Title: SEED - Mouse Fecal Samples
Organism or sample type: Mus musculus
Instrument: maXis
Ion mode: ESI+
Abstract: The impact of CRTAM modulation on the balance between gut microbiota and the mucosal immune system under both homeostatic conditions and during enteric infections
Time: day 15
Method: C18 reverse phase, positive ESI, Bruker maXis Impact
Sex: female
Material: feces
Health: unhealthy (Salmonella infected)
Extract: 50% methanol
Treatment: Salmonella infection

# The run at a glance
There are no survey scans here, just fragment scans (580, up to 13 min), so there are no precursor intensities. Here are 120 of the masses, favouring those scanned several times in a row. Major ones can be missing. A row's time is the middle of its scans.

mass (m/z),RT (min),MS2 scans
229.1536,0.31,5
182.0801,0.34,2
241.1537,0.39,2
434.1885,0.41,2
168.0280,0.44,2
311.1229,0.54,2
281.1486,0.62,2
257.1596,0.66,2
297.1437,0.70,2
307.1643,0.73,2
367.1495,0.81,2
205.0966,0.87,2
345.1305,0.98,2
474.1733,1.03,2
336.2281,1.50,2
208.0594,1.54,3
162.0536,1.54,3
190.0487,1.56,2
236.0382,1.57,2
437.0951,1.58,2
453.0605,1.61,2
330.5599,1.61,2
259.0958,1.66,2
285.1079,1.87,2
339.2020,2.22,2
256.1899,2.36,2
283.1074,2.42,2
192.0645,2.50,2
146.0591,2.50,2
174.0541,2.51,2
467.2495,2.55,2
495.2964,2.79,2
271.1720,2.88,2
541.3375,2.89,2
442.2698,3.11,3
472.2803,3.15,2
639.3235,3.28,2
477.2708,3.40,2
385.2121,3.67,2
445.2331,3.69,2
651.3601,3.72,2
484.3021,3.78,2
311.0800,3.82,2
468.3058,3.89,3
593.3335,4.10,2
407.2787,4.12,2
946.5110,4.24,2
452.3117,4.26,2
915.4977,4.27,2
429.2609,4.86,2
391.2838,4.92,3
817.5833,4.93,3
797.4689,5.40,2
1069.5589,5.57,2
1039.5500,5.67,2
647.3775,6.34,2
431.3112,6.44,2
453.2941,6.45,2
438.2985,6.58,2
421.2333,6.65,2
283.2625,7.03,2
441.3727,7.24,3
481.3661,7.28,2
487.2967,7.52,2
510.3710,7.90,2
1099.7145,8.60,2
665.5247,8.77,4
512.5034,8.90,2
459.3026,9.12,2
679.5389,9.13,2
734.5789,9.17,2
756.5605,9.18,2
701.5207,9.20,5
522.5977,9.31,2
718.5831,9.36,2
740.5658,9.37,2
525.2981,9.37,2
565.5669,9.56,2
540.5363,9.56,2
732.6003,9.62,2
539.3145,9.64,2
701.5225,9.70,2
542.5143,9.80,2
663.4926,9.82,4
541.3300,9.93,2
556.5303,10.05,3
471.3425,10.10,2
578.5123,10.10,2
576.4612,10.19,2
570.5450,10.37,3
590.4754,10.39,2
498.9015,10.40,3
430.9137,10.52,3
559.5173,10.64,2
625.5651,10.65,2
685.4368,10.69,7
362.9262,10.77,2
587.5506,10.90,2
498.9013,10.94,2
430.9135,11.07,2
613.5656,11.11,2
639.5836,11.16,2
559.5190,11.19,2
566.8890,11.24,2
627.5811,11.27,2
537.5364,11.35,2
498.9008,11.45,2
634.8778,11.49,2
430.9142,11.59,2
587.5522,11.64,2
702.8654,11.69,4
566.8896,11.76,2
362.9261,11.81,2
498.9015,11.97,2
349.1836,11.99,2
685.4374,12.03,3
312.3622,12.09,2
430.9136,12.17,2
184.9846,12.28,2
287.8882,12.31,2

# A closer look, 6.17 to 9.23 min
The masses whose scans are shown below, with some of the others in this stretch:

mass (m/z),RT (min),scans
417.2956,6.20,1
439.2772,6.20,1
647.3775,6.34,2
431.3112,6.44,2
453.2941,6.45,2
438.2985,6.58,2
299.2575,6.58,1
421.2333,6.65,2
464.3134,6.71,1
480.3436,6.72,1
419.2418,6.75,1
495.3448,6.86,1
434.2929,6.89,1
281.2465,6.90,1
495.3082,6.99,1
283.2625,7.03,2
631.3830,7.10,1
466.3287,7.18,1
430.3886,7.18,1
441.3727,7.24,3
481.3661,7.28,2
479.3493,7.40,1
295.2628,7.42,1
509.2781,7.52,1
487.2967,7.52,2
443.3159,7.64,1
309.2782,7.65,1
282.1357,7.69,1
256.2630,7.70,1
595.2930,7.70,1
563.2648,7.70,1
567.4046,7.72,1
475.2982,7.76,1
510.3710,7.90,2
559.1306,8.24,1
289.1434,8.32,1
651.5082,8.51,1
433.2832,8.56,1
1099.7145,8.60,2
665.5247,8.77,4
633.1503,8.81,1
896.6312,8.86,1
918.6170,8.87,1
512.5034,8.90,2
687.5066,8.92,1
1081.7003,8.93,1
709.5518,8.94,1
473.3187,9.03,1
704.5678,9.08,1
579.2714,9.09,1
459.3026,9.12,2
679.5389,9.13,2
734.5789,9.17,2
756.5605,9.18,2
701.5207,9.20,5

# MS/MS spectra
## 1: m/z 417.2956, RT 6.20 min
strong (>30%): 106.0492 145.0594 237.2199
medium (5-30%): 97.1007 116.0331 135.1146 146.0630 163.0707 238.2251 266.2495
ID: Ion C21H41N2O6+, likely [M+H]+ of C21H40N2O6; structure open. Class: Carboxylic acids and derivatives.
Assigned peaks: 237.2199 C16H29O+; 163.0707 C5H11N2O4+; 145.0594 C5H9N2O3+; 116.0331 C4H6NO3+; 106.0492 C3H8NO3+; 97.1007 C7H13+
Candidates for C21H40N2O6 [M+H]+, with the chance of each: CCCCCCCCCCCCCC(O)CC(=O)NCC(=O)NC(CO)C(=O)O (in silico) 0.15; CC(C)CCCCCCCCCCC(O)CC(=O)NCC(=O)NC(CO)C(=O)O (in silico) 0.06; something else 0.79

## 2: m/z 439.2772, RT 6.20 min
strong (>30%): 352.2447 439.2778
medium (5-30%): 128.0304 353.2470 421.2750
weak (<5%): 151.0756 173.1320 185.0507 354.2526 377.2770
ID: Comes out with scan 1, and the two masses fit one molecule, C21H40N2O6, as [M+H]+ there and [M+Na]+ here. The ion is then C21H40N2NaO6+.
Assigned peaks: 439.2778 C21H40N2NaO6+ precursor; 377.2770 C20H38N2NaO3+ (CH2O3 lost); 173.1320 C13H17+; 128.0304 C3H7NNaO3+

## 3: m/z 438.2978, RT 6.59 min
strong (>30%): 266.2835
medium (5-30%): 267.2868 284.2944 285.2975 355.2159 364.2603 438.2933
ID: Ion C21H45NO6P+, likely [M+H]+ of C21H44NO6P; structure open. Class: Glycerophospholipids.
Assigned peaks: 438.2933 C21H45NO6P+ precursor; 364.2603 C18H39NO4P+ (C3H6O2 lost); 284.2944 C18H38NO+; 266.2835 C18H36N+

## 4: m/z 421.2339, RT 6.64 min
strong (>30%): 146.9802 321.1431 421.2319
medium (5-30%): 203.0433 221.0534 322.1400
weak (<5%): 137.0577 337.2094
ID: Ion C18H39NaO7P+, likely [M+Na]+ of C18H39O7P; structure open.
Assigned peaks: 421.2319 C18H39NaO7P+ precursor; 337.2094 C16H34O5P+ (C2H5NaO2 lost); 321.1431 C12H27NaO6P+; 221.0534 C6H15NaO5P+; 203.0433 C6H13NaO4P+; 146.9802 C2H5NaO4P+; 137.0577 C8H9O2+
Candidates for C18H39O7P [M+Na]+, with the chance of each: Tri(butoxyethyl)phosphate, CCCCOCCOP(=O)(OCCOCCCC)OCCOCCCC 0.17; something else 0.83

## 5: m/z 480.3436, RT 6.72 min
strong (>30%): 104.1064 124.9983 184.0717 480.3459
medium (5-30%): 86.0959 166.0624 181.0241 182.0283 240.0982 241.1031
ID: LPC O-16:1, C24H50NO6P, [M+H]+ (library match). The chain is known only by its carbons and double bonds. (ether lysophosphatidylcholine).
Assigned peaks: 480.3459 C24H51NO6P+ precursor; 240.0982 C8H19NO5P+; 184.0717 C5H15NO4P+; 181.0241 C5H10O5P+; 166.0624 C5H13NO3P+; 124.9983 C2H6O4P+; 104.1064 C5H14NO+; 86.0959 C5H12N+

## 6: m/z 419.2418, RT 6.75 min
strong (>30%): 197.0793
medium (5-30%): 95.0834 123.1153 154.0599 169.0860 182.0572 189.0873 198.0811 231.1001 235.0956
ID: Best ion formula, uncertain: C24H35O6+.
Assigned peaks: 235.0956 C13H15O4+; 231.1001 C14H15O3+; 197.0793 C10H13O4+; 182.0572 C9H10O4+•; 169.0860 C9H13O3+; 123.1153 C9H15+

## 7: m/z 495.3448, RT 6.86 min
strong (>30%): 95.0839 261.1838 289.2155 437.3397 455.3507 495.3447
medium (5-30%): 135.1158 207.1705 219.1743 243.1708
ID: Ion C30H48NaO4+, likely [M+Na]+ of C30H48O4; structure open.
Assigned peaks: 495.3447 C30H48NaO4+ precursor; 455.3507 C30H47O3+ (HNaO lost); 437.3397 C30H45O2+; 289.2155 C19H29O2+; 261.1838 C17H25O2+; 243.1708 C15H24NaO+; 219.1743 C15H23O+; 207.1705 C12H24NaO+; 135.1158 C10H15+; 95.0839 C7H11+
Candidates for C30H48O4 [M+Na]+, with the chance of each: Hederagenin, CC1(C)CCC2(C(=O)O)CCC3(C)C(=CCC4C5(C)CCC(O)C(C)(CO)C5CCC43C)C2C1 0.06; CC1(C)CC(O)C2(C)CCC3(C)C(=CC(=O)C4C5(C)CCC(O)C(C)(CO)C5CCC43C)C2C1 0.05; Maslinic acid, CC1(C)CCC2(C(=O)O)CCC3(C)C(=CCC4C5(C)CC(O)C(O)C(C)(C)C5CCC43C)C2C1 0.04; Corosolic acid, CC1CCC2(C(=O)O)CCC3(C)C(=CCC4C5(C)CC(O)C(O)C(C)(C)C5CCC43C)C2C1C 0.03; something else 0.82

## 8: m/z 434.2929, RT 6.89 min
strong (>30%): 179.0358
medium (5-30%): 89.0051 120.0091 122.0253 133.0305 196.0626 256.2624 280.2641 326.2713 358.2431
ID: Tentatively CCCCCCCCCCCCCCCC(=O)NC(CSCC(O)CO)C(=O)O or a related isomer (C22H43NO5S, [M+H]+). Class: Carboxylic acids and derivatives. A better scan would help confirm this.
Assigned peaks: 256.2624 C16H34NO+; 196.0626 C6H14NO4S+; 179.0358 C6H11O4S+; 133.0305 C5H9O2S+; 122.0253 C3H8NO2S+; 89.0051 C3H5OS+

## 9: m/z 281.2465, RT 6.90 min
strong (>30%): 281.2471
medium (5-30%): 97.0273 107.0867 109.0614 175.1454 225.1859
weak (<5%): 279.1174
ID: Ion C18H33O2+, likely [M+H]+ of C18H32O2; structure open.

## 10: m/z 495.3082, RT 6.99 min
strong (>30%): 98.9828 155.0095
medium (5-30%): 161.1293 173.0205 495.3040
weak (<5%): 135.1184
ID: Ion C24H48O8P+, likely [M+H]+ of C24H47O8P; structure open. Class: Glycerophospholipids.
Assigned peaks: 495.3040 C24H48O8P+ precursor; 173.0205 C3H10O6P+; 155.0095 C3H8O5P+; 98.9828 H4O4P+

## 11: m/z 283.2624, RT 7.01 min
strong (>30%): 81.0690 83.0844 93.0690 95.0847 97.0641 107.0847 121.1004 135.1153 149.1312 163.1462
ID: Ion C18H35O2+, likely [M+H]+ of C18H34O2; structure open. Class: Fatty Acyls.
Assigned peaks: 149.1312 C11H17+; 135.1153 C10H15+; 121.1004 C9H13+; 107.0847 C8H11+; 97.0641 C6H9O+; 95.0847 C7H11+; 93.0690 C7H9+; 83.0844 C6H11+; 81.0690 C6H9+

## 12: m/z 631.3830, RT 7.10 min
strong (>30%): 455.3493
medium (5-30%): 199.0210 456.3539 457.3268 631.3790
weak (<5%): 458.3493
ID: Ion C34H56NaO9+, likely [M+Na]+ of C34H56O9; structure open.
Assigned peaks: 631.3790 C34H56NaO9+ precursor; 199.0210 C6H8NaO6+

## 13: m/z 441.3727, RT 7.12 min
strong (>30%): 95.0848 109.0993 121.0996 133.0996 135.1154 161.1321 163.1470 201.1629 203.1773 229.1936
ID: Ion formula C30H49O2+; adduct and structure open. Class: Prenol lipids.
Assigned peaks: 229.1936 C17H25+; 203.1773 C15H23+; 201.1629 C15H21+; 163.1470 C12H19+; 161.1321 C12H17+; 135.1154 C10H15+; 133.0996 C10H13+; 121.0996 C9H13+; 95.0848 C7H11+

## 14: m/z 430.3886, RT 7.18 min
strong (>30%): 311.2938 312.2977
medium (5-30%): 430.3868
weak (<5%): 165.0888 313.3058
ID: Tentatively bis(2-hydroxyethyl)-methyl-(2-octadecanoyloxyethyl)azanium, CCCCCCCCCCCCCCCCCC(=O)OCC[N+](C)(CCO)CCO or a related isomer (C25H52NO4, [M]+).
Assigned peaks: 430.3868 C25H52NO4+ precursor; 311.2938 C20H39O2+; 165.0888 C10H13O2+

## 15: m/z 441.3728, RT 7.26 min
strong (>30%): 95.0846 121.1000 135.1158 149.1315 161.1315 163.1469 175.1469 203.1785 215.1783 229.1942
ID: [M+H]+, C30H48O2, CC1(C)C=CC2(C)CCC3(C)C(=CCC4C5(C)CCC(O)C(C)(CO)C5CCC43C)C2C1, Soyaspongenol C [level 2]. Class: Lipids and lipid-like molecules / Prenol lipids.
Assigned peaks: 229.1942 C17H25+; 215.1783 C16H23+; 203.1785 C15H23+; 175.1469 C13H19+; 163.1469 C12H19+; 161.1315 C12H17+; 149.1315 C11H17+; 135.1158 C10H15+; 121.1000 C9H13+; 95.0846 C7H11+

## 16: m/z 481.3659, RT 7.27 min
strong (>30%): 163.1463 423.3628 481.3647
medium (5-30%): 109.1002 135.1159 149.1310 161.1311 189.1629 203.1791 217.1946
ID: Ion C30H50NaO3+, likely [M+Na]+ of C30H50O3; structure open.
Assigned peaks: 481.3647 C30H50NaO3+ precursor; 217.1946 C16H25+; 203.1791 C15H23+; 189.1629 C14H21+; 163.1463 C12H19+; 161.1311 C12H17+; 149.1310 C11H17+; 135.1159 C10H15+; 109.1002 C8H13+

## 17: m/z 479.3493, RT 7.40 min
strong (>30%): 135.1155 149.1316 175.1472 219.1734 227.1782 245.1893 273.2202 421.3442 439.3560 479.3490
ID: Low-mass fragments fit 149.1316 C11H17+, 135.1155 C10H15+. Ranked ion formulas (unconfirmed): C32H47O3+, score 0.40. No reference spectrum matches. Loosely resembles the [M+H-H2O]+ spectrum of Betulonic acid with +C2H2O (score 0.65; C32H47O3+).

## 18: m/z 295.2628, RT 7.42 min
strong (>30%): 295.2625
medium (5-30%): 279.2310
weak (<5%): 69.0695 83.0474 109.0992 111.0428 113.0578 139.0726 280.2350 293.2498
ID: Ion C19H35O2+, likely [M+H]+ of C19H34O2; structure open. A better scan would help confirm this.
Assigned peaks: 295.2625 C19H35O2+ precursor; 279.2310 C18H31O2+ (CH4 lost); 111.0428 C6H7O2+; 69.0695 C5H9+

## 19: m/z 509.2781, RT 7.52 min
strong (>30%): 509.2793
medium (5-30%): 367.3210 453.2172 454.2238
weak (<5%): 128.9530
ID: Best ion formula, uncertain: C29H43NaO4P+. Another ion of the same compound would help confirm this.

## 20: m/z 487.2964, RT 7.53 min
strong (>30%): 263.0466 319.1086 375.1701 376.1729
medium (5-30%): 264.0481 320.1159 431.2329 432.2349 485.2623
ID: [M+H]+ of C29H43O4P; best candidate, uncertain: CC(C)(C)c1cc2c(c(C(C)(C)C)c1)OP(=O)(O)Oc1c(cc(C(C)(C)C)cc1C(C)(C)C)C2. Class: Organic phosphoric acids and derivatives.
Assigned peaks: 431.2329 C25H36O4P+ (C4H8 lost); 375.1701 C21H28O4P+; 320.1159 C17H21O4P+•; 319.1086 C17H20O4P+
Candidates for C29H43O4P [M+H]+, with the chance of each: CC(C)(C)c1cc2c(c(C(C)(C)C)c1)OP(=O)(O)Oc1c(cc(C(C)(C)C)cc1C(C)(C)C)C2 0.58; something else 0.42

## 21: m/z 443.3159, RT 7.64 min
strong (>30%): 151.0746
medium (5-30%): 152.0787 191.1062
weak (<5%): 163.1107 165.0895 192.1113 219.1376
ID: Tentatively CC(=CCCC1(C)CCc2c(C)c(O)cc(C)c2O1)CCC=C(C)CCCC(C)C(=O)O or a related isomer (C28H42O4, [M+H]+). Class: Prenol lipids.
Assigned peaks: 219.1376 C14H19O2+; 191.1062 C12H15O2+; 151.0746 C9H11O2+
Candidates for C28H42O4 [M+H]+, with the chance of each: CC(=CCCC1(C)CCc2c(C)c(O)cc(C)c2O1)CCC=C(C)CCCC(C)C(=O)O 0.08; COc1cc(C)c2c(c1)CCC(C)(CCC=C(C)CCC=C(C)CCCC(C)C(=O)O)O2 0.08; CC(=CCCC1(C)CCc2cc(O)c(C)c(C)c2O1)CCC=C(C)CCCC(C)C(=O)O (in silico) 0.07; COC(=O)C(C)CCCC(C)=CCCC(C)=CCCC1(C)CCc2cc(O)cc(C)c2O1 0.04; something else 0.73

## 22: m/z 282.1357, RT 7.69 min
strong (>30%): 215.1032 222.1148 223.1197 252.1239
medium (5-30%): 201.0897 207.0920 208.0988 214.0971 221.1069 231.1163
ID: Losses from the precursor: CH2O to 252.1239, C2H4O2 to 222.1148. No confident formula. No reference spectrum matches.

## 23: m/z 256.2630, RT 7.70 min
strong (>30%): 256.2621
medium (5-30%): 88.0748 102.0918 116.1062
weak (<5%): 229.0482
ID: [M+H]+ of C16H33NO; probably Palmitamide, CCCCCCCCCCCCCCCC(N)=O or a near isomer.
Assigned peaks: 256.2621 C16H34NO+ precursor; 116.1062 C6H14NO+; 102.0918 C5H12NO+; 88.0748 C4H10NO+
Candidates for C16H33NO [M+H]+, with the chance of each: Palmitamide, CCCCCCCCCCCCCCCC(N)=O 0.38; something else 0.62

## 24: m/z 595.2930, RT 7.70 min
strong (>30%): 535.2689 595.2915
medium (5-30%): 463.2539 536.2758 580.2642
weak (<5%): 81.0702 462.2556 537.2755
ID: Losses from the precursor: C2H4O2 to 535.2689. Low-mass fragments fit 81.0702 C6H9+. No confident formula. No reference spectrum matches.

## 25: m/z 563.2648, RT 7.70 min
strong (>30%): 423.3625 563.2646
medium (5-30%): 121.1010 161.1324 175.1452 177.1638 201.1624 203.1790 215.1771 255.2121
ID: Low-mass fragments fit 161.1324 C12H17+, 121.1010 C9H13+. No confident formula. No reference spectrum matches.

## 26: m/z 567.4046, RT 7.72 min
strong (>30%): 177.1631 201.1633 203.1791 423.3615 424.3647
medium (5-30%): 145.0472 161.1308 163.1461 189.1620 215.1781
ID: Best ion formula, uncertain: C36H55O5+.
Assigned peaks: 424.3647 C30H48O+•; 423.3615 C30H47O+; 215.1781 C16H23+; 203.1791 C15H23+; 201.1633 C15H21+; 189.1620 C14H21+; 177.1631 C13H21+; 163.1461 C12H19+; 161.1308 C12H17+
Candidates for C36H56O6 [M+H-H2O]+, with the chance of each: CC1=C(O)C(=O)CC(OC2CC(C)(C)CC3C4=CCC5C6(C)CCC(O)C(C)(CO)C6CCC5(C)C4(C)CCC23C)O1 0.14; something else 0.86

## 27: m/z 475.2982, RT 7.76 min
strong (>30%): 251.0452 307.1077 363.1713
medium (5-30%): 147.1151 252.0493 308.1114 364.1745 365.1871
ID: Ion C28H44O4P+, likely [M+H]+ of C28H43O4P; structure open. Class: Organic phosphoric acids and derivatives.
Assigned peaks: 365.1871 C20H30O4P+; 363.1713 C20H28O4P+; 307.1077 C16H20O4P+; 251.0452 C12H12O4P+; 147.1151 C11H15+

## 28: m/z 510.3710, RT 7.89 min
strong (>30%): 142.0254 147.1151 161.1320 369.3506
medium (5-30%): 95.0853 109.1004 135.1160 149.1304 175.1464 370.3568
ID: Level 2: C29H52NO4P | [M+H]+ | CC(C)CCCC(C)C1CCC2C3CC=C4CC(OP(=O)(O)OCCN)CCC4(C)C3CCC12C.
Assigned peaks: 369.3506 C27H45+ (*C1CCC2(C)C(=CCC3C2CCC2(C)C(C(C)CCCC(C)C)CCC32)C1); 175.1464 C13H19+; 161.1320 C12H17+; 149.1304 C11H17+; 147.1151 C11H15+; 142.0254 C2H9NO4P+; 135.1160 C10H15+; 109.1004 C8H13+; 95.0853 C7H11+

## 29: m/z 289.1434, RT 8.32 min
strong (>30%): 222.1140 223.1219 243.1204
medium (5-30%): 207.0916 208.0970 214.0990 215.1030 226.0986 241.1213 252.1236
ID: No confident formula. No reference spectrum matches.

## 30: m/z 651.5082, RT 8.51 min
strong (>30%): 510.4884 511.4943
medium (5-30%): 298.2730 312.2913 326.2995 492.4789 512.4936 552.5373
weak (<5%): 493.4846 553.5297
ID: Ion C34H72N2O7P+, likely [M+H]+ of C34H71N2O7P; structure open.
Assigned peaks: 553.5297 C34H69N2O3+ (H3PO4 lost); 298.2730 C18H36NO2+

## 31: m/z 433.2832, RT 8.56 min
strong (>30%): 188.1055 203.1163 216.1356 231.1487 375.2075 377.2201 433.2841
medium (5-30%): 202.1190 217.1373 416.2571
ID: [M+H]+ of C28H36N2O2, probably CCOc1ccc2c(c1)C(C)=CC(C)(C)N2c1cc(OCC)cc2c1NC(C)(C)C=C2C. Class: Quinolines and derivatives.
Assigned peaks: 433.2841 C28H37N2O2+ precursor; 416.2571 C28H34NO2+ (NH3 lost); 377.2201 C24H29N2O2+ (C4H8 lost); 231.1487 C14H19N2O+; 216.1356 C14H18NO+; 203.1163 C12H15N2O+; 188.1055 C12H14NO+
Candidates for C28H36N2O2 [M+H]+, with the chance of each: CCOc1ccc2c(c1)C(C)=CC(C)(C)N2c1cc(OCC)cc2c1NC(C)(C)C=C2C 0.71; something else 0.29

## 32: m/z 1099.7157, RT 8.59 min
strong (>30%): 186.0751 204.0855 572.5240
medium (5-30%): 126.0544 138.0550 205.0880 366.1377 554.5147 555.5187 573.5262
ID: Ion C54H103N2O20+, likely [M+H]+ of C54H102N2O20; structure open.
Assigned peaks: 366.1377 C14H24NO10+; 204.0855 C8H14NO5+; 186.0751 C8H12NO4+; 138.0550 C7H8NO2+; 126.0544 C6H8NO2+

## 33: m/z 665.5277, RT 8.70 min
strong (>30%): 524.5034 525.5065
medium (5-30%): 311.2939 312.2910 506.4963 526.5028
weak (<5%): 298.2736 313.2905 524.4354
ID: Ion C35H74N2O7P+, likely [M+H]+ of C35H73N2O7P; structure open. Class: Organic phosphoric acids and derivatives.
Assigned peaks: 524.5034 C33H66NO3+; 311.2939 C20H39O2+

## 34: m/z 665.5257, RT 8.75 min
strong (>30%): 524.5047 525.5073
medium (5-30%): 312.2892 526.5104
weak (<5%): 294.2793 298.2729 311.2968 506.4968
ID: Ion C35H74N2O7P+, likely [M+H]+ of C35H73N2O7P; structure open.
Assigned peaks: 312.2892 C19H38NO2+

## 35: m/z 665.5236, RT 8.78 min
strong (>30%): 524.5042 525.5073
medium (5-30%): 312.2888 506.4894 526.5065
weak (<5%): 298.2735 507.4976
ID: Ion C35H74N2O7P+, likely [M+H]+ of C35H73N2O7P; structure open.
Assigned peaks: 506.4894 C33H64NO2+; 312.2888 C19H38NO2+

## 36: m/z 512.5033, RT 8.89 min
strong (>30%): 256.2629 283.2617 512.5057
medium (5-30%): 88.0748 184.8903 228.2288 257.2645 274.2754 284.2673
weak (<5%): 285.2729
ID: Ranked ion formulas (unconfirmed): C32H66NO3+, score 0.70. The first would be C32H65NO3 as [M+H]+. Under C32H66NO3+: peaks explained: 283.2617 C18H35O2+, 256.2629 C16H34NO+, 88.0748 C4H10NO+. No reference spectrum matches.

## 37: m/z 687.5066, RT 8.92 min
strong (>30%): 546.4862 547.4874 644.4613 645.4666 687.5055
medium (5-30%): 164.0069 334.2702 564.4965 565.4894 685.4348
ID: Probably PE-Cer 33:0;O3, C35H73N2O7P, as [M+Na]+. Another ion of the same compound would help confirm this.
Assigned peaks: 687.5055 C35H73N2NaO7P+ precursor; 644.4613 C33H68NNaO7P+ (C2H5N lost); 164.0069 C2H8NNaO4P+

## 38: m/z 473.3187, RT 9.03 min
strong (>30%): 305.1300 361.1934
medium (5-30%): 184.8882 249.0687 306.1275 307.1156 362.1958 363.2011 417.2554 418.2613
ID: Ion C29H46O3P+, likely [M+H]+ of C29H45O3P; structure open.

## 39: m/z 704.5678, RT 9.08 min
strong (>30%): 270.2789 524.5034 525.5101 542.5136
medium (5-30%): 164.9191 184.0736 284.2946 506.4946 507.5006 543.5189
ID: Ion C39H78NO9+, likely [M+H]+ of C39H77NO9; structure open. Class: Sphingolipids.
Assigned peaks: 542.5136 C33H68NO4+; 524.5034 C33H66NO3+; 284.2946 C18H38NO+; 270.2789 C17H36NO+

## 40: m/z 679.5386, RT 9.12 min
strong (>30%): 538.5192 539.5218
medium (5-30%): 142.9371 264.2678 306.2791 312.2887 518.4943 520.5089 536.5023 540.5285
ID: Ion C36H76N2O7P+, likely [M+H]+ of C36H75N2O7P; structure open. Class: Organic phosphoric acids and derivatives.
Assigned peaks: 540.5285 C34H70NO3+; 536.5023 C34H66NO3+; 312.2887 C19H38NO2+; 306.2791 C20H36NO+; 264.2678 C18H34N+

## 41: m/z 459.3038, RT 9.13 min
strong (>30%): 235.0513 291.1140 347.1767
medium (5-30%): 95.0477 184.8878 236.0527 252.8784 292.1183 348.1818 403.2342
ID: Ion C28H44O3P+, likely [M+H]+ of C28H43O3P; structure open. Class: Benzene and substituted derivatives.
Assigned peaks: 403.2342 C24H36O3P+ (C4H8 lost); 347.1767 C20H28O3P+; 291.1140 C16H20O3P+
Candidates for C28H43O3P [M+H]+, with the chance of each: bis(2,4-ditert-butylphenyl) hydrogen phosphite, CC(C)(C)c1ccc(OP(O)Oc2ccc(C(C)(C)C)cc2C(C)(C)C)c(C(C)(C)C)c1 0.49; bis(3,5-ditert-butylphenyl) hydrogen phosphite, CC(C)(C)c1cc(OP(O)Oc2cc(C(C)(C)C)cc(C(C)(C)C)c2)cc(C(C)(C)C)c1 0.03; bis(3,4-ditert-butylphenyl) hydrogen phosphite, CC(C)(C)c1ccc(OP(O)Oc2ccc(C(C)(C)C)c(C(C)(C)C)c2)cc1C(C)(C)C 0.03; something else 0.45

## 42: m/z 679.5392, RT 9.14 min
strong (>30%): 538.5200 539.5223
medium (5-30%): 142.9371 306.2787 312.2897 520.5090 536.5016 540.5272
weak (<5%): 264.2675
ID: Ion C36H76N2O7P+, likely [M+H]+ of C36H75N2O7P; structure open. Class: Organic phosphoric acids and derivatives.
Assigned peaks: 536.5016 C34H66NO3+; 312.2897 C19H38NO2+; 306.2787 C20H36NO+; 264.2675 C18H34N+

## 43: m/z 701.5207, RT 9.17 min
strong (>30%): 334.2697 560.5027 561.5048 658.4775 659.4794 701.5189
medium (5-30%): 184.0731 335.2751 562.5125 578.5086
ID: Appears at about the same time as scan 40, and the two masses fit one molecule, C36H75N2O7P, as [M+H]+ there and [M+Na]+ here. The ion is then C36H75N2NaO7P+.
Assigned peaks: 701.5189 C36H75N2NaO7P+ precursor; 658.4775 C34H70NNaO7P+ (C2H5N lost); 578.5086 C34H69NNaO4+; 562.5125 C34H69NNaO3+

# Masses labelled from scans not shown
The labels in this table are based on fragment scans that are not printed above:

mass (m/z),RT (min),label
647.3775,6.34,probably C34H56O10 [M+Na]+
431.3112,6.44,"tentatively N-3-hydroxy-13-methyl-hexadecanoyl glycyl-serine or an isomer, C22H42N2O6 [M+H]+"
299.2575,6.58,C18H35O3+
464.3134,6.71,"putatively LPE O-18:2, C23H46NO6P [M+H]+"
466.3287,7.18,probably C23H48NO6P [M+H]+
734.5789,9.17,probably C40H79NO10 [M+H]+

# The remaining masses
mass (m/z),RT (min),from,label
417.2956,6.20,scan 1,probably C21H40N2O6 [M+H]+
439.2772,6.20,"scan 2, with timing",probably [M+Na]+ of the molecule that gives 417.2956 (C21H40N2O6)
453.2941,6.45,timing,probably [M+Na]+ of the molecule that gives 431.3112 (C22H42N2O6)
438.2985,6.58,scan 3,probably C21H44NO6P [M+H]+
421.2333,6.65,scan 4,probably C18H39O7P [M+Na]+
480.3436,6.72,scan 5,"putatively LPC O-16:1, C24H50NO6P [M+H]+"
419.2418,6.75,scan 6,tentatively C24H35O6+
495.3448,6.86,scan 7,probably C30H48O4 [M+Na]+
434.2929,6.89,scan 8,"tentatively CCCCCCCCCCCCCCCC(=O)NC(CSCC(O)CO)C(=O)O or an isomer, C22H43NO5S [M+H]+"
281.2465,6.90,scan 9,probably C18H32O2 [M+H]+
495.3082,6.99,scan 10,probably C24H47O8P [M+H]+
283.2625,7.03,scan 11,probably C18H34O2 [M+H]+
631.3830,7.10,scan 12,probably C34H56O9 [M+Na]+
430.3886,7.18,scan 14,"tentatively bis(2-hydroxyethyl)-methyl-(2-octadecanoyloxyethyl)azanium or an isomer, C25H52NO4 [M]+, usually a lab contaminant"
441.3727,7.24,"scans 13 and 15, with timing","putatively Soyaspongenol C, C30H48O2 [M+H]+, though it may just be [M+H-H2O]+ of the molecule that gives 481.3661 (C30H50O3)"
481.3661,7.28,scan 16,probably C30H50O3 [M+Na]+
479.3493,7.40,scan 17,not assigned
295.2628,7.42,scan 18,probably C19H34O2 [M+H]+
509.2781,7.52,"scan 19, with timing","probably [M+Na]+ of the molecule that gives 487.2967 (C29H43O4P), usually a lab contaminant"
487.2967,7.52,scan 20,"tentatively CC(C)(C)c1cc2c(c(C(C)(C)C)c1)OP(=O)(O)Oc1c(cc(C(C)(C)C)cc1C(C)(C)C)C2, C29H43O4P [M+H]+, usually a lab contaminant"
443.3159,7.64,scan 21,"tentatively CC(=CCCC1(C)CCc2c(C)c(O)cc(C)c2O1)CCC=C(C)CCCC(C)C(=O)O or an isomer, C28H42O4 [M+H]+"
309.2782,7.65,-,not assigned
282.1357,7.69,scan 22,not assigned
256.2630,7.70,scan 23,"likely Palmitamide or an isomer, C16H33NO [M+H]+, usually a lab contaminant"
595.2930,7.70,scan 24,not assigned
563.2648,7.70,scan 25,not assigned
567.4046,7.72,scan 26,tentatively C36H55O5+
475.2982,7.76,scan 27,probably C28H43O4P [M+H]+
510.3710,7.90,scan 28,"putatively CC(C)CCCC(C)C1CCC2C3CC=C4CC(OP(=O)(O)OCCN)CCC4(C)C3CCC12C, C29H52NO4P [M+H]+"
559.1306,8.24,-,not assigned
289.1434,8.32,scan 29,not assigned
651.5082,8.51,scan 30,probably C34H71N2O7P [M+H]+
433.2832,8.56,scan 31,"likely CCOc1ccc2c(c1)C(C)=CC(C)(C)N2c1cc(OCC)cc2c1NC(C)(C)C=C2C, C28H36N2O2 [M+H]+, usually a lab contaminant"
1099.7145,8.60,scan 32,probably C54H102N2O20 [M+H]+
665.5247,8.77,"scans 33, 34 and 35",probably C35H73N2O7P [M+H]+
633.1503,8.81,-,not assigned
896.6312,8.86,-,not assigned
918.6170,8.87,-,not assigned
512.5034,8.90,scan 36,not assigned
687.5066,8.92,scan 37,"likely PE-Cer 33:0;O3, C35H73N2O7P [M+Na]+"
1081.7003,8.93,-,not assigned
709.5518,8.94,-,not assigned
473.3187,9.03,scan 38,probably C29H45O3P [M+H]+
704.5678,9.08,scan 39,probably C39H77NO9 [M+H]+
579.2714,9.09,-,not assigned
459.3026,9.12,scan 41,probably C28H43O3P [M+H]+
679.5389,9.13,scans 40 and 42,probably C36H75N2O7P [M+H]+
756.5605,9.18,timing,probably [M+Na]+ of the molecule that gives 734.5789 (C40H79NO10)
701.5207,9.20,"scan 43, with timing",probably [M+Na]+ of the molecule that gives 679.5389 (C36H75N2O7P)

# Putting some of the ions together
- At 6.20 min, 2 masses probably come from one molecule, C21H40N2O6: 417.2956 [M+H]+ and 439.2772 [M+Na]+.
- At 6.44 min, 2 masses probably come from one molecule, tentatively N-3-hydroxy-13-methyl-hexadecanoyl glycyl-serine or an isomer (C22H42N2O6): 431.3112 [M+H]+ and 453.2941 [M+Na]+.
- At 7.52 min, 2 masses probably come from one molecule, tentatively CC(C)(C)c1cc2c(c(C(C)(C)C)c1)OP(=O)(O)Oc1c(cc(C(C)(C)C)cc1C(C)(C)C)C2 (C29H43O4P), usually a lab contaminant: 487.2967 [M+H]+ and 509.2781 [M+Na]+.
- At 9.13 min, 2 masses probably come from one molecule, C36H75N2O7P: 679.5389 [M+H]+ and 701.5207 [M+Na]+.
- At 9.17 min, 2 masses probably come from one molecule, C40H79NO10: 734.5789 [M+H]+ and 756.5605 [M+Na]+.